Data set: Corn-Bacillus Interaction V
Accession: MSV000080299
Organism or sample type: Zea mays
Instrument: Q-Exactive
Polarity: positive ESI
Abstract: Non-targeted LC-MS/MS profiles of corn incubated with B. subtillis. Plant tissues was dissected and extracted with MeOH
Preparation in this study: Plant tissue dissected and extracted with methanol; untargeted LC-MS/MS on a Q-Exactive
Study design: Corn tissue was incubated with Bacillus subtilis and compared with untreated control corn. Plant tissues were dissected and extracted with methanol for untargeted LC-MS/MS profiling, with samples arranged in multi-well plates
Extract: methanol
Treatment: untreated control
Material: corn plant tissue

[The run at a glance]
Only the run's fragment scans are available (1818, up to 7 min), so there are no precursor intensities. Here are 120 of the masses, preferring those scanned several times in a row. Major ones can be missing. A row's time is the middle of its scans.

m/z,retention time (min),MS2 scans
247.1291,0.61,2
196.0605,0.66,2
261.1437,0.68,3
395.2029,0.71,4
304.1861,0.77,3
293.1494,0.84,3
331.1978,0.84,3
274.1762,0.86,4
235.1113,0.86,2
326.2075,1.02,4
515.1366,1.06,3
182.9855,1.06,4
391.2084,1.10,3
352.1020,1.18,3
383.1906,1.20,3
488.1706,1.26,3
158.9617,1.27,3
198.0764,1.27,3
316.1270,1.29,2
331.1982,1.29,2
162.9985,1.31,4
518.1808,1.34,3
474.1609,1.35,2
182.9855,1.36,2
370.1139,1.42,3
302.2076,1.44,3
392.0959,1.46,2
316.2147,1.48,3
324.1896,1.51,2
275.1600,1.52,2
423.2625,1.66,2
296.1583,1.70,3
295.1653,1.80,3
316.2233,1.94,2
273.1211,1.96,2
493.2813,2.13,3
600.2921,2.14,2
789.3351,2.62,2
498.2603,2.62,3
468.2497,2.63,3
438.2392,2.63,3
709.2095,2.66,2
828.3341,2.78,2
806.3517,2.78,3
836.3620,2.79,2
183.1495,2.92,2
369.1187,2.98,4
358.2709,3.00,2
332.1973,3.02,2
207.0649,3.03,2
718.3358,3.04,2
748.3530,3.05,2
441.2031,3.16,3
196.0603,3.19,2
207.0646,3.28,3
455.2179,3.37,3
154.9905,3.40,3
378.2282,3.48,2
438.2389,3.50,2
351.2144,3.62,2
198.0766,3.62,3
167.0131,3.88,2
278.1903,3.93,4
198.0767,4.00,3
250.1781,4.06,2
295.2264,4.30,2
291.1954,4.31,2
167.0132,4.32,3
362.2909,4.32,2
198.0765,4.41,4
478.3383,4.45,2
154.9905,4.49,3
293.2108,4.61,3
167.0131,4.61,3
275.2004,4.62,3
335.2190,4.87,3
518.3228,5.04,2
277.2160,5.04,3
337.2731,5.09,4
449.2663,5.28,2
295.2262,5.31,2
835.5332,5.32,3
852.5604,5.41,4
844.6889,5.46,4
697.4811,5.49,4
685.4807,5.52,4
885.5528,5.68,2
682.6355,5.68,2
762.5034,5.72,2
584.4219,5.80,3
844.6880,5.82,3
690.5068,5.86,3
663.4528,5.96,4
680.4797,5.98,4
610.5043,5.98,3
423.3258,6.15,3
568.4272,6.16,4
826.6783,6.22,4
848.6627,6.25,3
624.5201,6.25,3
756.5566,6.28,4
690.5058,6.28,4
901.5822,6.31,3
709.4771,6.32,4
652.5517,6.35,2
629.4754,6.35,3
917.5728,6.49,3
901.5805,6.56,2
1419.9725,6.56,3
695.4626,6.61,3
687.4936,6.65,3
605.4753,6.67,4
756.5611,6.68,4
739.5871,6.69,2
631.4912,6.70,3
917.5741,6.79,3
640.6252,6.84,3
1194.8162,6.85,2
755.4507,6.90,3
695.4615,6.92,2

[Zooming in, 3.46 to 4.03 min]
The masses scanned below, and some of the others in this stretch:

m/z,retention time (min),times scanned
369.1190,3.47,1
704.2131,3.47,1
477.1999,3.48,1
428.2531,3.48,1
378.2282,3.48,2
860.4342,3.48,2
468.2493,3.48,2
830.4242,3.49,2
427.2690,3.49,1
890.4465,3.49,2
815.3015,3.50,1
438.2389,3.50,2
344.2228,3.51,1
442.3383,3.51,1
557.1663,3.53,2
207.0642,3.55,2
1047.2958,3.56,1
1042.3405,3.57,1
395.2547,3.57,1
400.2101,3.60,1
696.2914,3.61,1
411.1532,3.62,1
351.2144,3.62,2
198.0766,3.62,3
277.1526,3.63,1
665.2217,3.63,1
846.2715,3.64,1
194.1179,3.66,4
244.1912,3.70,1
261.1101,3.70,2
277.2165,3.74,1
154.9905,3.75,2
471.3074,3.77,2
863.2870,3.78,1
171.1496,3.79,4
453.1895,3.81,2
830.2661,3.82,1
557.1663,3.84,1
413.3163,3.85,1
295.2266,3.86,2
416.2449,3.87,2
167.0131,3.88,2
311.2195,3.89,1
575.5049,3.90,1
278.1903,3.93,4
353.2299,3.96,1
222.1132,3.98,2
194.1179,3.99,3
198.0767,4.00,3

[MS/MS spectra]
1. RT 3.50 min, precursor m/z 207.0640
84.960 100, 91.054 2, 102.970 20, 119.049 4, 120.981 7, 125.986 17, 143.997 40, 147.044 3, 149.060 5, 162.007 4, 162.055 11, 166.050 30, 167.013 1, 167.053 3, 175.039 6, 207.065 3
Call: Likely calcium adduct ion: CaC5H15N2O4+. (p = 0.87)

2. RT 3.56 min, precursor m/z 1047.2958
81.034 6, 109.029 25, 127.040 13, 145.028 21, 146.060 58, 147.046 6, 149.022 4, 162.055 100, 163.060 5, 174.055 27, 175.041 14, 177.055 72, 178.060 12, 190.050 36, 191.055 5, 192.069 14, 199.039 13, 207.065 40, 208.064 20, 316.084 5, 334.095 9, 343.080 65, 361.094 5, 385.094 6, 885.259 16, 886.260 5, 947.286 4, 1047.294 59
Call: Tentative composition C46H56NaO26+. This ion alone may not settle the call.

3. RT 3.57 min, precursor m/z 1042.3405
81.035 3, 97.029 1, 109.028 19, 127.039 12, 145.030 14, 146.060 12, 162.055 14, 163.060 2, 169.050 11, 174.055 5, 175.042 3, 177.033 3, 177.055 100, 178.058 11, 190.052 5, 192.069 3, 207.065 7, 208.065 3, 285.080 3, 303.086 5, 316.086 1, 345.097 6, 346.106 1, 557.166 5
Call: Tentative composition C46H60NO26+. (p = 0.61).
Peak formulas, by exact mass: 109.028: C6H5O2+ | 127.039: C6H7O3+ | 162.055: C9H8NO2+ | 169.050: C8H9O4+ | 174.055: C10H8NO2+ | 177.055: C10H9O3+ | 207.065: C11H11O4+ | 303.086: C16H15O6+ | 345.097: C18H17O7+

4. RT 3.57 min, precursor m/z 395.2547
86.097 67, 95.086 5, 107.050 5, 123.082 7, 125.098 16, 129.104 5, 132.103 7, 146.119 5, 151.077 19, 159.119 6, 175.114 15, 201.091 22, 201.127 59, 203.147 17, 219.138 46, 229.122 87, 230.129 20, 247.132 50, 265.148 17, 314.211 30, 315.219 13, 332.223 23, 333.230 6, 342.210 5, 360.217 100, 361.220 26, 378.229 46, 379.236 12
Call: Tentative composition C21H35N2O5+. (p = 0.66).
Peak formulas, by exact mass: 86.097: C5H12N+ | 95.086: C7H11+ | 107.050: C7H7O+ | 132.103: C6H14NO2+ | 201.091: C13H13O2+ | 201.127: C14H17O+ | 219.138: C14H19O2+ | 230.129: C15H18O2+• | 247.132: C15H19O3+ | 265.148: C18H19NO+• | 314.211: C20H28NO2+ | 332.223: C20H30NO3+ loss of CH5NO2 | 360.217: C21H30NO4+ loss of H2O + NH3 | 378.229: C21H32NO5+ loss of NH3 | 379.236: C21H33NO5+•

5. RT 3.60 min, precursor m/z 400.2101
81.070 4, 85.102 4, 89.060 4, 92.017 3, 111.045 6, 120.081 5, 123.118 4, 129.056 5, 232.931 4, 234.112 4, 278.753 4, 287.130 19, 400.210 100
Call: Ion C21H31NNaO5+, likely [M+Na]+ of C21H31NO5; structure open. This ion alone may not settle the call. (p = 0.89).
Peak formulas, by exact mass: 81.070: C6H9+ | 85.102: C6H13+ | 111.045: C6H7O2+ | 120.081: C8H10N+ | 129.056: C6H9O3+ | 234.112: C13H16NO3+ | 400.210: precursor

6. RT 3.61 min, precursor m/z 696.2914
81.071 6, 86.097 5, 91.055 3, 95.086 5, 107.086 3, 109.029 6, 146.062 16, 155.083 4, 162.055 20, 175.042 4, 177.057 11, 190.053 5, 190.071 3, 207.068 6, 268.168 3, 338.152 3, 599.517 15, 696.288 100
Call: [M+Na]+ of C37H43N3O9; best candidate, uncertain: N(1),N(5),N(10)-triferuloyl spermidine, COc1cc(C=CC(=O)NCCCCN(CCCNC(=O)C=Cc2ccc(O)c(OC)c2)C(=O)C=Cc2ccc(O)c(OC)c2)ccc1O. This scan alone may not settle the call. (p = 0.50).
Structure candidates for C37H43N3O9 [M+Na]+, most likely first: N(1),N(5),N(10)-triferuloyl spermidine, COc1cc(C=CC(=O)NCCCCN(CCCNC(=O)C=Cc2ccc(O)c(OC)c2)C(=O)C=Cc2ccc(O)c(OC)c2)ccc1O (0.50) | something else (0.50)
Peak formulas, by exact mass: 81.071: C6H9+ | 86.097: C5H12N+ | 91.055: C7H7+ | 95.086: C7H11+ | 107.086: C8H11+ | 109.029: C6H5O2+ | 162.055: C9H8NO2+ | 177.057: C13H7N+• | 190.071: C7H12NO5+ | 207.068: C14H9NO+• | 696.288: precursor

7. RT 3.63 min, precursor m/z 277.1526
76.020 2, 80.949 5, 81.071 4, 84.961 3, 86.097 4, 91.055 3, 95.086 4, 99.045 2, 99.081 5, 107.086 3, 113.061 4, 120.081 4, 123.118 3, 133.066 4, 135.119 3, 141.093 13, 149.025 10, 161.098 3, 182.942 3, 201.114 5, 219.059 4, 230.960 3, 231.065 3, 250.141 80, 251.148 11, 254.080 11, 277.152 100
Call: Precursor loses HCN to 250.141. Fragments with one fitting formula: 99.081 C6H11O+, 86.097 C5H12N+, 81.071 C6H9+.

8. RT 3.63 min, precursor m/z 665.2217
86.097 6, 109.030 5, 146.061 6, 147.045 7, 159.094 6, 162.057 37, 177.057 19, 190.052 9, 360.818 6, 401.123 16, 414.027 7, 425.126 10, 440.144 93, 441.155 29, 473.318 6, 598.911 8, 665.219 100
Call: Ion C33H38NaO13+, likely [M+Na]+ of C33H38O13; structure open. (p = 0.93). Likely class: Furanoid lignans. This scan alone may not settle the call.
Structure candidates for C33H38O13 [M+Na]+, most likely first: HDPP-syringaresinol, COc1cc(C(=O)C(CO)Oc2c(OC)cc(C3OCC4C(c5cc(OC)c(O)c(OC)c5)OCC34)cc2OC)cc(OC)c1O (in silico) (0.20) | something else (0.80)
Peak formulas, by exact mass: 147.045: C9H7O2+ | 665.219: precursor

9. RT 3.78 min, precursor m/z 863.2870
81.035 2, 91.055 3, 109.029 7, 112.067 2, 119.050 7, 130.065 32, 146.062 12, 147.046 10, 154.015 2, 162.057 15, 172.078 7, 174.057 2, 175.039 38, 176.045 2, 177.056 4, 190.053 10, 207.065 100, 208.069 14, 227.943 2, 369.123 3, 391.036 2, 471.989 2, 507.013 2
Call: Fragments with one fitting formula: 130.065 C9H8N+, 109.029 C6H5O2+.

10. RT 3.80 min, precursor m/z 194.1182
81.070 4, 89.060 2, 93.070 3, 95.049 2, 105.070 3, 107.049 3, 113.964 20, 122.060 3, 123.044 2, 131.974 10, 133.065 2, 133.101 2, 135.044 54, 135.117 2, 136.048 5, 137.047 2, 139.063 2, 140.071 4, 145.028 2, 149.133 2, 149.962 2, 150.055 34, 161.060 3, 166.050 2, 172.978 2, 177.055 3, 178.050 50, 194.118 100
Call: Ion C11H16NO2+, likely [M+H]+ of C11H15NO2; structure open. (p = 0.72).
Peak formulas, by exact mass: 81.070: C6H9+ | 93.070: C7H9+ | 105.070: C8H9+ loss of C3H7NO2 | 107.049: C7H7O+ loss of C4H9NO | 122.060: C7H8NO+ loss of C4H8O | 133.065: C9H9O+ loss of C2H7NO | 135.044: C8H7O2+ loss of C3H9N | 135.117: C10H15+ loss of CHNO2 | 140.071: C7H10NO2+ loss of C4H6 | 150.055: C8H8NO2+ loss of C3H8 | 194.118: precursor

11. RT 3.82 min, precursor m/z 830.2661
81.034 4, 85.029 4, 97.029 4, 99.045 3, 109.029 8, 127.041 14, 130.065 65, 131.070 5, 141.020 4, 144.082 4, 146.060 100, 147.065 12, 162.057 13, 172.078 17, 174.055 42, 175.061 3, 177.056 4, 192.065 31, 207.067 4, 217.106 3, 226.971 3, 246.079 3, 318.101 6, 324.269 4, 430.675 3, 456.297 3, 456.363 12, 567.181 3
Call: Fragments with one fitting formula: 130.065 C9H8N+, 109.029 C6H5O2+.

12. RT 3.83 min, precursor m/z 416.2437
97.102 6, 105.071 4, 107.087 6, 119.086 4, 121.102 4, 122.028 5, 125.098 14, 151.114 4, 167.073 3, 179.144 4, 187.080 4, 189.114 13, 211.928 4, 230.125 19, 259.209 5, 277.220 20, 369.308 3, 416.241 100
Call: Tentative composition C24H34NO5+. This scan alone may not settle the call.

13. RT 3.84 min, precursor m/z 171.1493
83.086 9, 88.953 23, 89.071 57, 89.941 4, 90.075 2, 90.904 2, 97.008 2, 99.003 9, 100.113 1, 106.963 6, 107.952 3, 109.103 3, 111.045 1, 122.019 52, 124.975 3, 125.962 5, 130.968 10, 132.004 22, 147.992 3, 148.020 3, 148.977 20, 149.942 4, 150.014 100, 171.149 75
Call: Tentative composition C9H19N2O+. The call may need more than this one scan. Much of the strong signal is not assigned to this ion.

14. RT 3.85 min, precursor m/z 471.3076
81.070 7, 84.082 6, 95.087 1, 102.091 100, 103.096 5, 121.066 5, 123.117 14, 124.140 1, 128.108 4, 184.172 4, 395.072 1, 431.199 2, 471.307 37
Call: Tentative composition C24H43N2O7+. (p = 0.80).
Peak formulas, by exact mass: 81.070: C6H9+ | 84.082: C5H10N+ | 102.091: C5H12NO+ | 123.117: C9H15+ | 471.307: precursor

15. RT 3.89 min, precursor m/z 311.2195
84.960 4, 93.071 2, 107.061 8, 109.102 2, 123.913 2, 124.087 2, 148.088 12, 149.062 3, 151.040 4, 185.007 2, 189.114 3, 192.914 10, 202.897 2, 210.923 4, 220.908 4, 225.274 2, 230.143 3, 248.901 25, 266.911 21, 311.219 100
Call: Fragments with one fitting formula: 109.102 C8H13+, 93.071 C7H9+.

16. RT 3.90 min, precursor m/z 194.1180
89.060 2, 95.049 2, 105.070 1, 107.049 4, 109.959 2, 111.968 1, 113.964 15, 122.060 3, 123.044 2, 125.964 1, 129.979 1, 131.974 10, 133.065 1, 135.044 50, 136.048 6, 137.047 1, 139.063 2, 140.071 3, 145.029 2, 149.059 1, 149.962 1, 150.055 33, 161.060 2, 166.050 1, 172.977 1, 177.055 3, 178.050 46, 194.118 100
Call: Ion C11H16NO2+, likely [M+H]+ of C11H15NO2; structure open. (p = 0.73).
Peak formulas, by exact mass: 107.049: C7H7O+ loss of C4H9NO | 122.060: C7H8NO+ loss of C4H8O | 135.044: C8H7O2+ loss of C3H9N | 140.071: C7H10NO2+ loss of C4H6 | 150.055: C8H8NO2+ loss of C3H8 | 194.118: precursor

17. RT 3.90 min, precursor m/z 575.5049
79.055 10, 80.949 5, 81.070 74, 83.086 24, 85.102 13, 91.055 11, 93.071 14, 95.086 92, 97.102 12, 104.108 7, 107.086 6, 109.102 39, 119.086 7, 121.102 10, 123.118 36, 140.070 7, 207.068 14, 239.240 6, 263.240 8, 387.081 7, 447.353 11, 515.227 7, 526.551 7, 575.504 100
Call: Ion C37H67O4+, likely [M+H-H2O]+ of C37H68O5; structure open. This scan alone may not settle the call. (p = 0.86).
Peak formulas, by exact mass: 79.055: C6H7+ | 81.070: C6H9+ | 83.086: C6H11+ | 85.102: C6H13+ | 91.055: C7H7+ | 93.071: C7H9+ | 95.086: C7H11+ | 97.102: C7H13+ | 107.086: C8H11+ | 109.102: C8H13+ | 119.086: C9H11+ | 121.102: C9H13+ | 575.504: precursor

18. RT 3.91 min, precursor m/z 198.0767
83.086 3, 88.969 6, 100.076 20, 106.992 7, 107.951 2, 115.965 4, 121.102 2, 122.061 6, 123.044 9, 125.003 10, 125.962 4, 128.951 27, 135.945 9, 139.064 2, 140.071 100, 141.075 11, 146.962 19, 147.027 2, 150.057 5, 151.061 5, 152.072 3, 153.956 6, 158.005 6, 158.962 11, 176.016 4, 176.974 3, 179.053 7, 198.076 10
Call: Tentative composition C9H12NO4+. The call may need more than this one scan. (p = 0.71).
Structure candidates for C9H11NO4 [M+H]+, most likely first: 2-hydroxy-N-(2-hydroxy-4-methoxyphenyl)acetamide, COc1ccc(NC(=O)CO)c(O)c1 (0.11) | something else (0.89)
Peak formulas, by exact mass: 100.076: C5H10NO+ loss of C4H2O3 | 123.044: C7H7O2+ loss of C2H5NO2 | 140.071: C7H10NO2+ loss of C2H2O2 | 198.076: precursor

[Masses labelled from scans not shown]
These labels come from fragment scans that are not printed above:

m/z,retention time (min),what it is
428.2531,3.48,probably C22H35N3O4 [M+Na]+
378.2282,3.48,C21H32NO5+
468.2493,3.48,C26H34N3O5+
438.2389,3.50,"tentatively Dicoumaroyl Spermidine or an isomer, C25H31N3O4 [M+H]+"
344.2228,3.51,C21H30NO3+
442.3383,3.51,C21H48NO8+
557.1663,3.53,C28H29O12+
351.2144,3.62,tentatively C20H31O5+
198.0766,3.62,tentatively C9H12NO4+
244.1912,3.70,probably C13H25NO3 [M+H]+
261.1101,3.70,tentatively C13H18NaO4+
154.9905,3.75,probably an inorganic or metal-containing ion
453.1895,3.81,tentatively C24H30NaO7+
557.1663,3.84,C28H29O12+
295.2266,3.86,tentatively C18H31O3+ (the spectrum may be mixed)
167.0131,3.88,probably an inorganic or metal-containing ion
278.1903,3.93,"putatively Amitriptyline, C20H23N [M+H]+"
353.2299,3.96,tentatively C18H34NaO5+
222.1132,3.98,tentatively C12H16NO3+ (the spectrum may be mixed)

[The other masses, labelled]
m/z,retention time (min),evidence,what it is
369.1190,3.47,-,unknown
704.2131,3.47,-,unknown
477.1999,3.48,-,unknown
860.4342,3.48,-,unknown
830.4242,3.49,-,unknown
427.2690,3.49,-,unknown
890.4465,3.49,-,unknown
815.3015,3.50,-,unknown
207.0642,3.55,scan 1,probably a calcium adduct ion
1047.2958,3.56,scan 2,tentatively C46H56NaO26+
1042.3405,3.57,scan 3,tentatively C46H60NO26+
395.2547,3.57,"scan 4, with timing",probably [M+NH4]+ of the molecule that gives 400.2101 (C21H31NO5)
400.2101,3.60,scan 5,probably C21H31NO5 [M+Na]+
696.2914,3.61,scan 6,"tentatively N(1),N(5),N(10)-triferuloyl spermidine, C37H43N3O9 [M+Na]+"
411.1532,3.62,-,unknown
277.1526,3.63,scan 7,unknown
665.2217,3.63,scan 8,probably C33H38O13 [M+Na]+
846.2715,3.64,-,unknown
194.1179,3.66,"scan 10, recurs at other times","probably C11H15NO2 [M+H]+ (perhaps background, or a peak's tail)"
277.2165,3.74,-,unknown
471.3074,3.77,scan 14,tentatively C24H43N2O7+
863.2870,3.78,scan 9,unknown
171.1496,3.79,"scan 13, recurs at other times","tentatively C9H19N2O+ (the spectrum may be mixed) (perhaps background, or a peak's tail)"
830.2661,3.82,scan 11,unknown
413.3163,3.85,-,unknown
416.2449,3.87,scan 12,tentatively C24H34NO5+
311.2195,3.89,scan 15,unknown
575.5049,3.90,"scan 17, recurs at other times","probably C37H68O5 [M+H-H2O]+ (perhaps background, or a peak's tail)"
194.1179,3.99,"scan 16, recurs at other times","probably C11H15NO2 [M+H]+ (perhaps background, or a peak's tail)"
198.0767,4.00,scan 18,tentatively C9H12NO4+

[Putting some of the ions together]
- At 3.60 min, 2 masses probably come from one molecule, C21H31NO5: 400.2101 [M+Na]+ and 395.2547 [M+NH4]+.